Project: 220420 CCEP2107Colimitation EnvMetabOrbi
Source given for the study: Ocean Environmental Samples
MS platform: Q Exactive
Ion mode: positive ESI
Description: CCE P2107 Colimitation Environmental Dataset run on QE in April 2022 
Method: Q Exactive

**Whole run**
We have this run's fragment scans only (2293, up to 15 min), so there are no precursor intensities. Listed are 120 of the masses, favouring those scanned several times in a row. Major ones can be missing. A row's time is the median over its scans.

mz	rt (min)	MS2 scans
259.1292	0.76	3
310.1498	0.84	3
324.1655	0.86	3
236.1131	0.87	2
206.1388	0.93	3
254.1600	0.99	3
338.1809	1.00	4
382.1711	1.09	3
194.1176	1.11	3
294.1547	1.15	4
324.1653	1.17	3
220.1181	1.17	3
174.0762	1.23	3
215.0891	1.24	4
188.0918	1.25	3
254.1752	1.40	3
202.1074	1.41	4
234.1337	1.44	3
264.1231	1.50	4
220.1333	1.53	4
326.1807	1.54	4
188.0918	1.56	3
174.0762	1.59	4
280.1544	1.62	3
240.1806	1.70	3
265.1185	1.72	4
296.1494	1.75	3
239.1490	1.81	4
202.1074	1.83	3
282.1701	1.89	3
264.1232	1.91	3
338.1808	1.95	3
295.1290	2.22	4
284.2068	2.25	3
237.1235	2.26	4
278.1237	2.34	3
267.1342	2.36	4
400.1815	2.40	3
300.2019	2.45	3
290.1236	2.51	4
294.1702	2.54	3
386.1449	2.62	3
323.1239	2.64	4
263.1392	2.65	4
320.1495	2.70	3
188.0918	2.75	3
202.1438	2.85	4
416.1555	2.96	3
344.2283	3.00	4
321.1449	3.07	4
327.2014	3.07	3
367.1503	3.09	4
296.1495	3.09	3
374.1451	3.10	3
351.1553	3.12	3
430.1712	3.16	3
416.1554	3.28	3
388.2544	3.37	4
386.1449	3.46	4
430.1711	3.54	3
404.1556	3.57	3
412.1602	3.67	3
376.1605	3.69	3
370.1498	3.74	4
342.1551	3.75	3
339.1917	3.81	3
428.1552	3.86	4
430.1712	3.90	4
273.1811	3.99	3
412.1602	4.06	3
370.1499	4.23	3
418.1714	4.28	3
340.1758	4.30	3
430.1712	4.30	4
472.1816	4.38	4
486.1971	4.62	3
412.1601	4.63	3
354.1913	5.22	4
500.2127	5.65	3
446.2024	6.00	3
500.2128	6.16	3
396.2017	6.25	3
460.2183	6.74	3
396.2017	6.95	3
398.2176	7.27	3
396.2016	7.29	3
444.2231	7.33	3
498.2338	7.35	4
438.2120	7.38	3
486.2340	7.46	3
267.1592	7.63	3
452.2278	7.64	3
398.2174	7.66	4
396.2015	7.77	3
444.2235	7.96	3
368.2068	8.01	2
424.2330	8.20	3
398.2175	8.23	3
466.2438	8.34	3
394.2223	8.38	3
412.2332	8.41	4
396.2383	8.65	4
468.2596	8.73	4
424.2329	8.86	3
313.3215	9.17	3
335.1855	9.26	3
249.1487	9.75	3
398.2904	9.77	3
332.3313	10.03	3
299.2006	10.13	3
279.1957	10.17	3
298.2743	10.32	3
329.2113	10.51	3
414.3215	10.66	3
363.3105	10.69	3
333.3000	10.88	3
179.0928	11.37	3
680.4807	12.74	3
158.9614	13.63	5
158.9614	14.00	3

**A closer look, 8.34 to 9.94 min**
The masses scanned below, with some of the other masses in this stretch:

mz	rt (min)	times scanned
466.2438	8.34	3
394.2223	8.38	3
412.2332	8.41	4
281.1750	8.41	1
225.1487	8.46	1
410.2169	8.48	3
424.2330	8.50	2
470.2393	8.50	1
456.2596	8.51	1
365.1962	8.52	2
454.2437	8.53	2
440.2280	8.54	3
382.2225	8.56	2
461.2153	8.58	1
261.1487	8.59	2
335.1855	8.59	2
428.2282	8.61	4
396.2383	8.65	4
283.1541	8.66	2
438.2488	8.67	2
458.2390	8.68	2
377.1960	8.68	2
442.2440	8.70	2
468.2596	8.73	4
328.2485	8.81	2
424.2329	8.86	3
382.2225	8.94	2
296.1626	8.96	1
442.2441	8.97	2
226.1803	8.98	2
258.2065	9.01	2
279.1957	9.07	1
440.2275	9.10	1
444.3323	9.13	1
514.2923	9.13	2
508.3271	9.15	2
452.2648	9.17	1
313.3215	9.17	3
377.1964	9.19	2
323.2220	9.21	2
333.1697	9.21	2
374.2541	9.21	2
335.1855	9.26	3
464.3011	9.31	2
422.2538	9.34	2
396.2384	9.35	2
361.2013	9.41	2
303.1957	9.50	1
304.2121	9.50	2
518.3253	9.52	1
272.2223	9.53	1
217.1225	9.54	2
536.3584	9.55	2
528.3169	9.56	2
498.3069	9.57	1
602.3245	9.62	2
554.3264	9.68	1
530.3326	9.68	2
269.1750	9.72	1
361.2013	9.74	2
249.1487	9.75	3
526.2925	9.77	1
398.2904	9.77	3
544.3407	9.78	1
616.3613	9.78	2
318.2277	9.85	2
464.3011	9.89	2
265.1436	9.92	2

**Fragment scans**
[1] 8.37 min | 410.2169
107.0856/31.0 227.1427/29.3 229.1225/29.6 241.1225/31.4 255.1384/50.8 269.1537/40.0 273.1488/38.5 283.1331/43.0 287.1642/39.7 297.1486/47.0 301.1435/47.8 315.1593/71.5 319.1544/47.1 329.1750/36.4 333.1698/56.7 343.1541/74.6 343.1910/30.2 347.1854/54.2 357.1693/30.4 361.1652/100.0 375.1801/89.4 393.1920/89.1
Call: C21H32NO7+; most likely C21H28O7 as [M+NH4]+. No structure assigned. Confidence 0.96.
Annotated peaks: m/z 393.1920 C21H29O7+ loss of NH3; m/z 375.1801 C21H27O6+ loss of H2O + NH3; m/z 361.1652 C20H25O6+; m/z 357.1693 C21H25O5+ loss of 2 H2O + NH3; m/z 347.1854 C20H27O5+ loss of CH5NO2; m/z 343.1541 C20H23O5+; m/z 333.1698 C19H25O5+ loss of C2H7NO2; m/z 329.1750 C20H25O4+; m/z 319.1544 C18H23O5+ loss of C3H9NO2; m/z 315.1593 C19H23O4+; m/z 301.1435 C18H21O4+; m/z 297.1486 C19H21O3+; m/z 287.1642 C18H23O3+; m/z 283.1331 C18H19O3+; m/z 273.1488 C17H21O3+; m/z 269.1537 C18H21O2+; m/z 229.1225 C15H17O2+; m/z 227.1427 C16H19O+; m/z 107.0856 C8H11+

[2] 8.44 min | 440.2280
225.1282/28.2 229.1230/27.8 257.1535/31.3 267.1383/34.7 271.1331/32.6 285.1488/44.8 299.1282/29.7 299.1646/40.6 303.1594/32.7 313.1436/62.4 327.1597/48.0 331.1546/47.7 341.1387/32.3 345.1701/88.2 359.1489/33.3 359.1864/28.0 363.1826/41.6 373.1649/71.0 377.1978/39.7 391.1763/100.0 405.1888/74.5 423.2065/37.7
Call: The ion is C22H34NO8+. Confidence 1.00.
Annotated peaks: m/z 391.1763 C21H27O7+; m/z 373.1649 C21H25O6+; m/z 359.1864 C21H27O5+; m/z 359.1489 C20H23O6+; m/z 345.1701 C20H25O5+; m/z 341.1387 C20H21O5+; m/z 331.1546 C19H23O5+; m/z 327.1597 C20H23O4+; m/z 313.1436 C19H21O4+; m/z 303.1594 C18H23O4+; m/z 299.1646 C19H23O3+; m/z 257.1535 C17H21O2+; m/z 229.1230 C15H17O2+; m/z 225.1282 C16H17O+

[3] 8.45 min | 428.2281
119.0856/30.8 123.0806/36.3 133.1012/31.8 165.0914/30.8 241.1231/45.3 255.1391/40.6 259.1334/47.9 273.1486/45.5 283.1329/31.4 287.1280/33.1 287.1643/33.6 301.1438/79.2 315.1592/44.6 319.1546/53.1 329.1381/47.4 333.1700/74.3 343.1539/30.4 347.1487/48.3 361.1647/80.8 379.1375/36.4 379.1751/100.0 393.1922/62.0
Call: C21H34NO8+; most likely C21H30O8 as [M+NH4]+. No structure assigned. Confidence 0.96.
Annotated peaks: m/z 393.1922 C21H29O7+ loss of H2O + NH3; m/z 379.1751 C20H27O7+; m/z 361.1647 C20H25O6+; m/z 347.1487 C19H23O6+; m/z 343.1539 C20H23O5+; m/z 333.1700 C19H25O5+; m/z 329.1381 C19H21O5+; m/z 319.1546 C18H23O5+; m/z 315.1592 C19H23O4+; m/z 301.1438 C18H21O4+; m/z 287.1643 C18H23O3+; m/z 283.1329 C18H19O3+; m/z 165.0914 C10H13O2+; m/z 133.1012 C10H13+; m/z 123.0806 C8H11O+; m/z 119.0856 C9H11+

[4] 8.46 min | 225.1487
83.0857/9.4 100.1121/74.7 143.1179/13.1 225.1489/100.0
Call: The ion is C13H21O3+. This scan alone may not settle the call.

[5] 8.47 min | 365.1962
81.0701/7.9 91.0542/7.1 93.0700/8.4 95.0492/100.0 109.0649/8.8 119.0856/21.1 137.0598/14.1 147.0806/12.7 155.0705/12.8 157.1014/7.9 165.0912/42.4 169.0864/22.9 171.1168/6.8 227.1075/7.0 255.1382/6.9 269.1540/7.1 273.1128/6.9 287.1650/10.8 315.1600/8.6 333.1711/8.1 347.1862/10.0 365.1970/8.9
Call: The ion is C20H29O6+. Confidence 1.00.
Annotated peaks: m/z 365.1970 C20H29O6+ (precursor); m/z 347.1862 C20H27O5+ loss of H2O; m/z 315.1600 C19H23O4+; m/z 287.1650 C18H23O3+ loss of C2H6O3; m/z 269.1540 C18H21O2+; m/z 255.1382 C17H19O2+; m/z 171.1168 C13H15+; m/z 169.0864 C9H13O3+; m/z 165.0912 C10H13O2+; m/z 157.1014 C12H13+; m/z 155.0705 C8H11O3+; m/z 147.0806 C10H11O+; m/z 137.0598 C8H9O2+; m/z 119.0856 C9H11+; m/z 109.0649 C7H9O+; m/z 95.0492 C6H7O+; m/z 93.0700 C7H9+; m/z 91.0542 C7H7+; m/z 81.0701 C6H9+

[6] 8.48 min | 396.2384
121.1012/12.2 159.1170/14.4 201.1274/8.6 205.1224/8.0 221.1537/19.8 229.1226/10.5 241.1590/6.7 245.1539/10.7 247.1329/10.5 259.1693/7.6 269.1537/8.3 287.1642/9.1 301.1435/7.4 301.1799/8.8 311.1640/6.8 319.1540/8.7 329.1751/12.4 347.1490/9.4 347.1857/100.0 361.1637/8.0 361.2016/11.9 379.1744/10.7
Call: C21H34NO6+; most likely C21H30O6 as [M+NH4]+. No structure assigned. Confidence 0.97.
Annotated peaks: m/z 361.2016 C21H29O5+ loss of H2O + NH3; m/z 347.1857 C20H27O5+; m/z 329.1751 C20H25O4+; m/z 319.1540 C18H23O5+; m/z 311.1640 C20H23O3+; m/z 301.1799 C19H25O3+; m/z 301.1435 C18H21O4+; m/z 287.1642 C18H23O3+; m/z 269.1537 C18H21O2+; m/z 259.1693 C17H23O2+; m/z 247.1329 C15H19O3+; m/z 245.1539 C16H21O2+; m/z 221.1537 C14H21O2+; m/z 205.1224 C13H17O2+; m/z 201.1274 C14H17O+; m/z 159.1170 C12H15+; m/z 121.1012 C9H13+

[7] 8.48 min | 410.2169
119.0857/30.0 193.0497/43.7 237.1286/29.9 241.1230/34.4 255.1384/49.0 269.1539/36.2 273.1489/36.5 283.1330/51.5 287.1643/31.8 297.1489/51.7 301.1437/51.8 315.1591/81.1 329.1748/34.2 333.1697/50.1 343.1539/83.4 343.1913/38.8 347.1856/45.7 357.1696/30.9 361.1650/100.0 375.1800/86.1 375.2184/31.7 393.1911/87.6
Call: C21H32NO7+; most likely C21H28O7 as [M+NH4]+. No structure assigned. Confidence 0.98.
Annotated peaks: m/z 393.1911 C21H29O7+ loss of NH3; m/z 375.1800 C21H27O6+ loss of H2O + NH3; m/z 361.1650 C20H25O6+; m/z 357.1696 C21H25O5+ loss of 2 H2O + NH3; m/z 347.1856 C20H27O5+ loss of CH5NO2; m/z 343.1539 C20H23O5+; m/z 333.1697 C19H25O5+ loss of C2H7NO2; m/z 329.1748 C20H25O4+; m/z 315.1591 C19H23O4+; m/z 301.1437 C18H21O4+; m/z 297.1489 C19H21O3+; m/z 287.1643 C18H23O3+; m/z 283.1330 C18H19O3+; m/z 273.1489 C17H21O3+; m/z 269.1539 C18H21O2+; m/z 193.0497 C10H9O4+; m/z 119.0857 C9H11+

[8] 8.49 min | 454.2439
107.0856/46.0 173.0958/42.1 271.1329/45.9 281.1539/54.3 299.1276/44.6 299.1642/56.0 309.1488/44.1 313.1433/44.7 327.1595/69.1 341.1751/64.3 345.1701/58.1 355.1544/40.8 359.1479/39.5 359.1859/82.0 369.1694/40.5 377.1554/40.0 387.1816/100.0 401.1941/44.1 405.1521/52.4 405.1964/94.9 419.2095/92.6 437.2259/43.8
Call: C23H36NO8+; most likely C23H32O8 as [M+NH4]+. No structure assigned. Confidence 0.95.
Annotated peaks: m/z 387.1816 C22H27O6+; m/z 369.1694 C22H25O5+; m/z 359.1859 C21H27O5+; m/z 355.1544 C21H23O5+; m/z 345.1701 C20H25O5+; m/z 341.1751 C21H25O4+; m/z 327.1595 C20H23O4+; m/z 309.1488 C20H21O3+; m/z 173.0958 C12H13O+; m/z 107.0856 C8H11+

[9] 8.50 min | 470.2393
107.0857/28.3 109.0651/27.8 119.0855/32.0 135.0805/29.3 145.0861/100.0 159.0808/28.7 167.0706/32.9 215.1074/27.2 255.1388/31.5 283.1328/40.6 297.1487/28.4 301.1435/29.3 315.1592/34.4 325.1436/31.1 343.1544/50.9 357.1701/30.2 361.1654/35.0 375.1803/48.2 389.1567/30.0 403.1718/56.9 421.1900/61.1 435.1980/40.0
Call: C23H36NO9+; most likely C23H32O9 as [M+NH4]+. No structure assigned. Confidence 0.95.
Annotated peaks: m/z 375.1803 C21H27O6+; m/z 361.1654 C20H25O6+; m/z 357.1701 C21H25O5+; m/z 343.1544 C20H23O5+; m/z 325.1436 C20H21O4+; m/z 255.1388 C17H19O2+; m/z 215.1074 C14H15O2+; m/z 167.0706 C9H11O3+; m/z 159.0808 C11H11O+; m/z 145.0861 C7H13O3+; m/z 135.0805 C9H11O+; m/z 119.0855 C9H11+; m/z 109.0651 C7H9O+; m/z 107.0857 C8H11+

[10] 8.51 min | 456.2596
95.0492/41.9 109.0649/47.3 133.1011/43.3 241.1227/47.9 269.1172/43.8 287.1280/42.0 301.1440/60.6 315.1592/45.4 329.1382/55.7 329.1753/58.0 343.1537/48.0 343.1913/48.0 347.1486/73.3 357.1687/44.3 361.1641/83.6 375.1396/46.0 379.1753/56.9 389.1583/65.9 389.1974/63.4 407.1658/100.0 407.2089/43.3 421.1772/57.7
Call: C23H38NO8+; most likely C23H34O8 as [M+NH4]+. No structure assigned.

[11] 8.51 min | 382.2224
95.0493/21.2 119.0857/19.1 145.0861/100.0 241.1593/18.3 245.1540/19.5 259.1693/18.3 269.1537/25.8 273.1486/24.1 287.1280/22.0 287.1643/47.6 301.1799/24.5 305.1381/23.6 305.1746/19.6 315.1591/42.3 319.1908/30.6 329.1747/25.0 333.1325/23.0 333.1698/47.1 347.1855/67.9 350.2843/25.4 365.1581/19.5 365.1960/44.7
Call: C20H32NO6+; most likely C20H28O6 as [M+NH4]+. No structure assigned. Confidence 0.95.
Annotated peaks: m/z 365.1960 C20H29O6+ loss of NH3; m/z 347.1855 C20H27O5+ loss of H2O + NH3; m/z 333.1698 C19H25O5+; m/z 329.1747 C20H25O4+ loss of 2 H2O + NH3; m/z 319.1908 C19H27O4+ loss of CH5NO2; m/z 315.1591 C19H23O4+; m/z 305.1746 C18H25O4+ loss of C2H7NO2; m/z 305.1381 C17H21O5+; m/z 301.1799 C19H25O3+; m/z 287.1643 C18H23O3+; m/z 287.1280 C17H19O4+; m/z 273.1486 C17H21O3+; m/z 269.1537 C18H21O2+; m/z 259.1693 C17H23O2+; m/z 245.1540 C16H21O2+; m/z 241.1593 C17H21O+; m/z 145.0861 C7H13O3+; m/z 119.0857 C9H11+; m/z 95.0493 C6H7O+

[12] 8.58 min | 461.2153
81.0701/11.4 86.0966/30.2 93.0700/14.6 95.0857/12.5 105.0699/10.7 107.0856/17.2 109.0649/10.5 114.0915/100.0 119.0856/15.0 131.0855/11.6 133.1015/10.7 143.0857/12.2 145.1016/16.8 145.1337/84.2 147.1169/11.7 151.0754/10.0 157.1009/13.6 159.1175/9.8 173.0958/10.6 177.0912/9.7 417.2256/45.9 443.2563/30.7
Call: Elutes with scan 10, and the two masses fit one molecule, C23H34O8, as [M+NH4]+ there and [M+Na]+ here. From this scan alone: Mass differences fit CO2 to 417.2256. Fragments with one fitting formula: 151.0754 C9H11O2+, 147.1169 C11H15+, 145.1337 C7H17N2O+, 145.1016 C11H13+, 143.0857 C11H11+, 133.1015 C10H13+, 131.0855 C10H11+, 119.0856 C9H11+, 114.0915 C6H12NO+, 109.0649 C7H9O+, 107.0856 C8H11+, 105.0699 C8H9+, 95.0857 C7H11+, 93.0700 C7H9+, 86.0966 C5H12N+, 81.0701 C6H9+. Formula candidates: C21H29N6O6+ 0.17. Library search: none.

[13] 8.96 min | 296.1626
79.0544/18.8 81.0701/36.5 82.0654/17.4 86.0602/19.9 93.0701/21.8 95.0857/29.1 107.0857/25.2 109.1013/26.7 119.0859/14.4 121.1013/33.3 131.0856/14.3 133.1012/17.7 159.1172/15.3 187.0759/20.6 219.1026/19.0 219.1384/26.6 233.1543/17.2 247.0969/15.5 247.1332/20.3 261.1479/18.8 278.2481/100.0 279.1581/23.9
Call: Fragments with one fitting formula: 159.1172 C12H15+, 133.1012 C10H13+, 131.0856 C10H11+, 121.1013 C9H13+, 119.0859 C9H11+, 109.1013 C8H13+, 107.0857 C8H11+, 95.0857 C7H11+, 93.0701 C7H9+, 86.0602 C4H8NO+, 82.0654 C5H8N+, 81.0701 C6H9+, 79.0544 C6H7+. No confident formula. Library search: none.

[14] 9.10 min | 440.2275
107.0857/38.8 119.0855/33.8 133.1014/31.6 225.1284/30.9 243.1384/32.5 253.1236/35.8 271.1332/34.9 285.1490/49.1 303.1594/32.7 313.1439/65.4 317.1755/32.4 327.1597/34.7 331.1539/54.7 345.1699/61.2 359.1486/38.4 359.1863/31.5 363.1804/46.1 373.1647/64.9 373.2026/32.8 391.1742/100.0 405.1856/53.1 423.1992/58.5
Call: C22H34NO8+; most likely C22H30O8 as [M+NH4]+. No structure assigned. Confidence 0.97.
Annotated peaks: m/z 373.1647 C21H25O6+; m/z 363.1804 C20H27O6+ loss of C2H7NO2; m/z 359.1863 C21H27O5+; m/z 359.1486 C20H23O6+; m/z 345.1699 C20H25O5+; m/z 331.1539 C19H23O5+; m/z 327.1597 C20H23O4+; m/z 317.1755 C19H25O4+; m/z 313.1439 C19H21O4+; m/z 303.1594 C18H23O4+; m/z 243.1384 C16H19O2+; m/z 225.1284 C16H17O+; m/z 133.1014 C10H13+; m/z 119.0855 C9H11+; m/z 107.0857 C8H11+

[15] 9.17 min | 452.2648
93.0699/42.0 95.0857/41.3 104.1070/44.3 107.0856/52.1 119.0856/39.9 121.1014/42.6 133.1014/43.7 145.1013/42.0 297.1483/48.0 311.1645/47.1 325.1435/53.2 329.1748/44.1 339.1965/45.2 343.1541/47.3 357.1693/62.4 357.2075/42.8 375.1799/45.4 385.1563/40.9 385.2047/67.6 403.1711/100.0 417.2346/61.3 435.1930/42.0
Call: The ion is C24H38NO7+. Confidence 1.00.
Annotated peaks: m/z 375.1799 C21H27O6+; m/z 357.2075 C22H29O4+; m/z 357.1693 C21H25O5+; m/z 339.1965 C22H27O3+; m/z 145.1013 C11H13+; m/z 133.1014 C10H13+; m/z 121.1014 C9H13+; m/z 119.0856 C9H11+; m/z 107.0856 C8H11+; m/z 95.0857 C7H11+; m/z 93.0699 C7H9+

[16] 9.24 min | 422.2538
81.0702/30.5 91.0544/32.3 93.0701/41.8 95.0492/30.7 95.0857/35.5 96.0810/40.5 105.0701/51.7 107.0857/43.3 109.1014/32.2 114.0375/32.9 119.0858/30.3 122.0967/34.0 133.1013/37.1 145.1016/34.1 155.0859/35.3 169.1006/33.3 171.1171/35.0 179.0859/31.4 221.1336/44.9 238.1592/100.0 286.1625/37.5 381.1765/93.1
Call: Best ion formula, uncertain: C23H36NO6+. Confidence 0.54.
Annotated peaks: m/z 221.1336 C17H17+; m/z 179.0859 C14H11+; m/z 171.1171 C13H15+; m/z 169.1006 C13H13+; m/z 155.0859 C12H11+; m/z 145.1016 C11H13+; m/z 133.1013 C10H13+; m/z 119.0858 C9H11+; m/z 109.1014 C8H13+; m/z 107.0857 C8H11+; m/z 105.0701 C8H9+; m/z 95.0857 C7H11+; m/z 95.0492 C6H7O+; m/z 93.0701 C7H9+; m/z 91.0544 C7H7+; m/z 81.0702 C6H9+

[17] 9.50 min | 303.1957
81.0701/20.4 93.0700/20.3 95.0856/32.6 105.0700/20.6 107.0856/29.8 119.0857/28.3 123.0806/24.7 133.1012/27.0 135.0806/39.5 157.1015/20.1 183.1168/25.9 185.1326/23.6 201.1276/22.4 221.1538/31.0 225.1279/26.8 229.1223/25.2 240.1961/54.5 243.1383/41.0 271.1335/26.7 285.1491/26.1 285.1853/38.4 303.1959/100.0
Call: The ion is C19H27O3+. Confidence 0.97.
Annotated peaks: m/z 303.1959 C19H27O3+ (precursor); m/z 285.1853 C19H25O2+ loss of H2O; m/z 243.1383 C16H19O2+ loss of C3H8O; m/z 229.1223 C15H17O2+ loss of C4H10O; m/z 225.1279 C16H17O+; m/z 221.1538 C14H21O2+ loss of C5H6O; m/z 201.1276 C14H17O+; m/z 185.1326 C14H17+; m/z 183.1168 C14H15+; m/z 157.1015 C12H13+; m/z 135.0806 C9H11O+; m/z 133.1012 C10H13+; m/z 123.0806 C8H11O+; m/z 119.0857 C9H11+; m/z 107.0856 C8H11+; m/z 105.0700 C8H9+; m/z 95.0856 C7H11+; m/z 93.0700 C7H9+; m/z 81.0701 C6H9+

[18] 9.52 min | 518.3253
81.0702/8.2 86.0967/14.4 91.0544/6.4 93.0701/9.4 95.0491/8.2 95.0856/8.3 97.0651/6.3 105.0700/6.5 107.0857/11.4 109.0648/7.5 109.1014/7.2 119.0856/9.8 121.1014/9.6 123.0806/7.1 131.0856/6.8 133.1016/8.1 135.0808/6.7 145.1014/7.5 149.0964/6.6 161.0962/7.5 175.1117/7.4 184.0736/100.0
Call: C26H49NO7P+; most likely C26H48NO7P as [M+H]+. No structure assigned. Confidence 0.86. Likely class: Glycerophospholipids. This scan alone may not settle the call.
Annotated peaks: m/z 184.0736 C5H15NO4P+; m/z 175.1117 C12H15O+; m/z 161.0962 C11H13O+; m/z 149.0964 C10H13O+; m/z 145.1014 C11H13+; m/z 135.0808 C9H11O+; m/z 133.1016 C10H13+; m/z 131.0856 C10H11+; m/z 123.0806 C8H11O+; m/z 121.1014 C9H13+; m/z 119.0856 C9H11+; m/z 109.1014 C8H13+; m/z 109.0648 C7H9O+; m/z 107.0857 C8H11+; m/z 105.0700 C8H9+; m/z 97.0651 C6H9O+; m/z 95.0856 C7H11+; m/z 95.0491 C6H7O+; m/z 93.0701 C7H9+; m/z 91.0544 C7H7+; m/z 86.0967 C5H12N+; m/z 81.0702 C6H9+

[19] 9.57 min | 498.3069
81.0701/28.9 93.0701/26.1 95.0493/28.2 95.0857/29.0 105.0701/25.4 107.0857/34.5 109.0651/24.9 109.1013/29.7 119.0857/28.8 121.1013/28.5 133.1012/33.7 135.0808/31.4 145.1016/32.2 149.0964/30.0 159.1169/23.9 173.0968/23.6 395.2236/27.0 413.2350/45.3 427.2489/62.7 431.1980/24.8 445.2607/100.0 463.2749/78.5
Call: C26H44NO8+; most likely C26H40O8 as [M+NH4]+. No structure assigned. Confidence 0.96.
Annotated peaks: m/z 427.2489 C26H35O5+; m/z 173.0968 C12H13O+; m/z 159.1169 C12H15+; m/z 149.0964 C10H13O+; m/z 145.1016 C11H13+; m/z 135.0808 C9H11O+; m/z 133.1012 C10H13+; m/z 121.1013 C9H13+; m/z 119.0857 C9H11+; m/z 109.1013 C8H13+; m/z 109.0651 C7H9O+; m/z 107.0857 C8H11+; m/z 105.0701 C8H9+; m/z 95.0857 C7H11+; m/z 95.0493 C6H7O+; m/z 93.0701 C7H9+; m/z 81.0701 C6H9+

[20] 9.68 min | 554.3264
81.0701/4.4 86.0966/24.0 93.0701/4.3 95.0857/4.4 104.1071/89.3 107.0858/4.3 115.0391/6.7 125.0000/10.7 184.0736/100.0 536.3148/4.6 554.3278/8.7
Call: [M+H]+ of LPC 21:6, C29H48NO7P (rule-based lipid annotation).
Annotated peaks: m/z 554.3278 C29H49NO7P+ (precursor); m/z 536.3148 C29H47NO6P+ loss of H2O; m/z 184.0736 C5H15NO4P+; m/z 125.0000 C2H6O4P+; m/z 115.0391 C5H7O3+; m/z 107.0858 C8H11+; m/z 104.1071 C5H14NO+; m/z 95.0857 C7H11+; m/z 93.0701 C7H9+; m/z 86.0966 C5H12N+; m/z 81.0701 C6H9+

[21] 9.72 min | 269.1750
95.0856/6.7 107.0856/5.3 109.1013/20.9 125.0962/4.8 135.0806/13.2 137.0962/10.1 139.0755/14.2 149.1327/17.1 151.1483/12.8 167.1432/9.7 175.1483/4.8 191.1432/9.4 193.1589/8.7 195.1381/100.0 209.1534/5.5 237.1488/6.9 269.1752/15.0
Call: The ion is C15H25O4+. May be an in-source fragment. Confidence 1.00.
Annotated peaks: m/z 269.1752 C15H25O4+ (precursor); m/z 237.1488 C14H21O3+ loss of CH4O; m/z 209.1534 C13H21O2+ loss of C2H4O2; m/z 195.1381 C12H19O2+ loss of C3H6O2; m/z 193.1589 C13H21O+ loss of C2H4O3; m/z 191.1432 C13H19O+ loss of C2H6O3; m/z 175.1483 C13H19+ loss of C2H6O4; m/z 167.1432 C11H19O+; m/z 151.1483 C11H19+; m/z 149.1327 C11H17+; m/z 139.0755 C8H11O2+; m/z 137.0962 C9H13O+; m/z 135.0806 C9H11O+; m/z 125.0962 C8H13O+; m/z 109.1013 C8H13+; m/z 107.0856 C8H11+; m/z 95.0856 C7H11+

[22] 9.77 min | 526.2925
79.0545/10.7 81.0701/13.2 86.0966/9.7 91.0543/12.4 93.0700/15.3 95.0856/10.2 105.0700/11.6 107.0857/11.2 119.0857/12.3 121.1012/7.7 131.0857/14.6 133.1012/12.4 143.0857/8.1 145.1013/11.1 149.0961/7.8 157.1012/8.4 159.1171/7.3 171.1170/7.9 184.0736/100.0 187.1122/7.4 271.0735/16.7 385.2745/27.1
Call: The ion is C27H45NO7P+. Confidence 0.99. Likely class: Glycerophospholipids.
Annotated peaks: m/z 385.2745 C25H37O3+; m/z 271.0735 C12H16O5P+; m/z 187.1122 C13H15O+; m/z 184.0736 C5H15NO4P+; m/z 171.1170 C13H15+; m/z 159.1171 C12H15+; m/z 157.1012 C12H13+; m/z 149.0961 C10H13O+; m/z 145.1013 C11H13+; m/z 143.0857 C11H11+; m/z 133.1012 C10H13+; m/z 131.0857 C10H11+; m/z 121.1012 C9H13+; m/z 119.0857 C9H11+; m/z 107.0857 C8H11+; m/z 105.0700 C8H9+; m/z 95.0856 C7H11+; m/z 93.0700 C7H9+; m/z 91.0543 C7H7+; m/z 86.0966 C5H12N+; m/z 81.0701 C6H9+; m/z 79.0545 C6H7+

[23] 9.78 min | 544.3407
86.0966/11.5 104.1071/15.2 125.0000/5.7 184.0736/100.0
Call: Level 3: LPC 20:4 | C28H50NO7P | [M+H]+.
Annotated peaks: m/z 184.0736 C5H15NO4P+; m/z 125.0000 C2H6O4P+; m/z 104.1071 C5H14NO+; m/z 86.0966 C5H12N+

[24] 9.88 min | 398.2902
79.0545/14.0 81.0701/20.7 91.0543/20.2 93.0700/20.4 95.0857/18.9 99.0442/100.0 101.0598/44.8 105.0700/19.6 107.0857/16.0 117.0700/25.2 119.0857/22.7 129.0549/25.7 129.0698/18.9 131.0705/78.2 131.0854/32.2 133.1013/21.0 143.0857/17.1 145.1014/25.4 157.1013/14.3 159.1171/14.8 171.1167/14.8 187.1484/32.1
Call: The ion is C22H40NO5+. Confidence 1.00. Likely class: Fatty Acyls.
Annotated peaks: m/z 187.1484 C14H19+; m/z 171.1167 C13H15+; m/z 159.1171 C12H15+; m/z 157.1013 C12H13+; m/z 145.1014 C11H13+; m/z 143.0857 C11H11+; m/z 133.1013 C10H13+; m/z 131.0854 C10H11+; m/z 131.0705 C6H11O3+; m/z 129.0698 C10H9+; m/z 129.0549 C6H9O3+; m/z 119.0857 C9H11+; m/z 117.0700 C9H9+; m/z 107.0857 C8H11+; m/z 105.0700 C8H9+; m/z 101.0598 C5H9O2+; m/z 99.0442 C5H7O2+; m/z 95.0857 C7H11+; m/z 93.0700 C7H9+; m/z 91.0543 C7H7+; m/z 81.0701 C6H9+; m/z 79.0545 C6H7+

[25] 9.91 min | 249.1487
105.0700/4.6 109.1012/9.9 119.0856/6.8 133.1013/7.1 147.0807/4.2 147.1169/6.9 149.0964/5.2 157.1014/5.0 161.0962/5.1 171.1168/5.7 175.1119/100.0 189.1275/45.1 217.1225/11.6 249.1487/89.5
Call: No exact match. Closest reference: Methyl jasmonate, CCC=CCC1C(=O)CCC1CC(=O)OC ([M+H-H2O]+ 207.1380), shifted by +42.0106 (+C2H2O). (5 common, 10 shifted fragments) Ion formula C15H21O3+. The scaffold is a hypothesis.
Annotated peaks: m/z 249.1487 C15H21O3+ (precursor); m/z 217.1225 C14H17O2+ loss of CH4O; m/z 189.1275 C13H17O+ loss of C2H4O2; m/z 175.1119 C12H15O+ loss of C3H6O2; m/z 161.0962 C11H13O+ loss of C4H8O2; m/z 157.1014 C12H13+ loss of C3H8O3; m/z 149.0964 C10H13O+; m/z 147.1169 C11H15+; m/z 147.0807 C10H11O+; m/z 133.1013 C10H13+; m/z 119.0856 C9H11+; m/z 105.0700 C8H9+

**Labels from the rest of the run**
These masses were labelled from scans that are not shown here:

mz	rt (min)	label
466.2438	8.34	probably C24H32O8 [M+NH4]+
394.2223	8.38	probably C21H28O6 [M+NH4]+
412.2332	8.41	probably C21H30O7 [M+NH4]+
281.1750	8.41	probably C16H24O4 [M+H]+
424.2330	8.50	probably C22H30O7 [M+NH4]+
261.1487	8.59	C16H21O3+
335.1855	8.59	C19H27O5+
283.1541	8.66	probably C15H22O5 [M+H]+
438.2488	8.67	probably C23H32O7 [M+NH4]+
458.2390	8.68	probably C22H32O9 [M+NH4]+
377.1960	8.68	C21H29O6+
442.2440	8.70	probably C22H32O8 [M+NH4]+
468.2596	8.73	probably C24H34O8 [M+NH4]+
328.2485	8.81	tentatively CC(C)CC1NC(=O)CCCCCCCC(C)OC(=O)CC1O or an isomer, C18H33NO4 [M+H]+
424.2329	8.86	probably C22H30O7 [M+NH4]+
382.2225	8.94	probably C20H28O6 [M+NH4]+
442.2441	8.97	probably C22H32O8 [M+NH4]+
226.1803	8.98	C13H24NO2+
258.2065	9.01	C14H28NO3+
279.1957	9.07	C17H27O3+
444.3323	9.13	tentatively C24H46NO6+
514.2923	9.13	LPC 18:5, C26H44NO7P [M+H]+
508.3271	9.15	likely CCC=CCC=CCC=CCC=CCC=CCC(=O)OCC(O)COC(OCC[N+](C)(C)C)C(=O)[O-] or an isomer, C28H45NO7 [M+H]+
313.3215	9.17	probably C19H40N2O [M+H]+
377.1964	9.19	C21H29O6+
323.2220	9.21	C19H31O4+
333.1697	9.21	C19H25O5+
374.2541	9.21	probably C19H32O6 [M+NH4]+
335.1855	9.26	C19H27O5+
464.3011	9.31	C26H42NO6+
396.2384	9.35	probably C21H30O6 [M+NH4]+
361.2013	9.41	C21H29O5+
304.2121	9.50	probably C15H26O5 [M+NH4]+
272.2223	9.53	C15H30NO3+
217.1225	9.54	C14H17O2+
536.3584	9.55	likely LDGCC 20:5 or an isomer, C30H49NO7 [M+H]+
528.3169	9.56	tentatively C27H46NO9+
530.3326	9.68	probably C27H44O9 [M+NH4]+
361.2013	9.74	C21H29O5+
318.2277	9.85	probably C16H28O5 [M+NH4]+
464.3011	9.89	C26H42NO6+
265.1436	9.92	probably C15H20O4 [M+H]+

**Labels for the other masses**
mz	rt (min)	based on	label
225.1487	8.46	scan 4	probably C13H21O3+
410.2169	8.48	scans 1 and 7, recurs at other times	probably C21H28O7 [M+NH4]+ (perhaps background, or a peak's tail)
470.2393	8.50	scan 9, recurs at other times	probably C23H32O9 [M+NH4]+ (perhaps background, or a peak's tail)
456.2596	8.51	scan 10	probably C23H34O8 [M+NH4]+
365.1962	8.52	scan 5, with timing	probably [M+H]+ of the molecule that gives 382.2225 (C20H28O6)
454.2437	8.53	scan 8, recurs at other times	probably C23H32O8 [M+NH4]+ (perhaps background, or a peak's tail)
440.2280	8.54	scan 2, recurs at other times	C22H34NO8+ (perhaps background, or a peak's tail)
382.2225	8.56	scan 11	probably C20H28O6 [M+NH4]+
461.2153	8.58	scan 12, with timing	probably [M+Na]+ of the molecule that gives 456.2596 (C23H34O8)
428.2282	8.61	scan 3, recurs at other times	probably C21H30O8 [M+NH4]+ (perhaps background, or a peak's tail)
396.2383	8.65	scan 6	probably C21H30O6 [M+NH4]+
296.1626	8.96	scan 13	unknown
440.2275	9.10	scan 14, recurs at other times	probably C22H30O8 [M+NH4]+ (perhaps background, or a peak's tail)
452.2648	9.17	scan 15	C24H38NO7+
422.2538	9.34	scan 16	tentatively C23H36NO6+
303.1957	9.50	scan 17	C19H27O3+
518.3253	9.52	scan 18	probably C26H48NO7P [M+H]+
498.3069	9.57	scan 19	probably C26H40O8 [M+NH4]+
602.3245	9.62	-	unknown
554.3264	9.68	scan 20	LPC 21:6, C29H48NO7P [M+H]+
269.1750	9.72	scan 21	C15H25O4+
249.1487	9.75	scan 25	C15H21O3+
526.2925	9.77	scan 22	C27H45NO7P+
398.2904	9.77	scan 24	C22H40NO5+
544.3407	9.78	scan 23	LPC 20:4, C28H50NO7P [M+H]+
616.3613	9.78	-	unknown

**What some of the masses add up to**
- At 8.51 min, 2 masses probably come from one molecule, C23H34O8: 456.2596 [M+NH4]+ and 461.2153 [M+Na]+.
- At 8.56 min, 2 masses probably come from one molecule, C20H28O6: 382.2225 [M+NH4]+ and 365.1962 [M+H]+.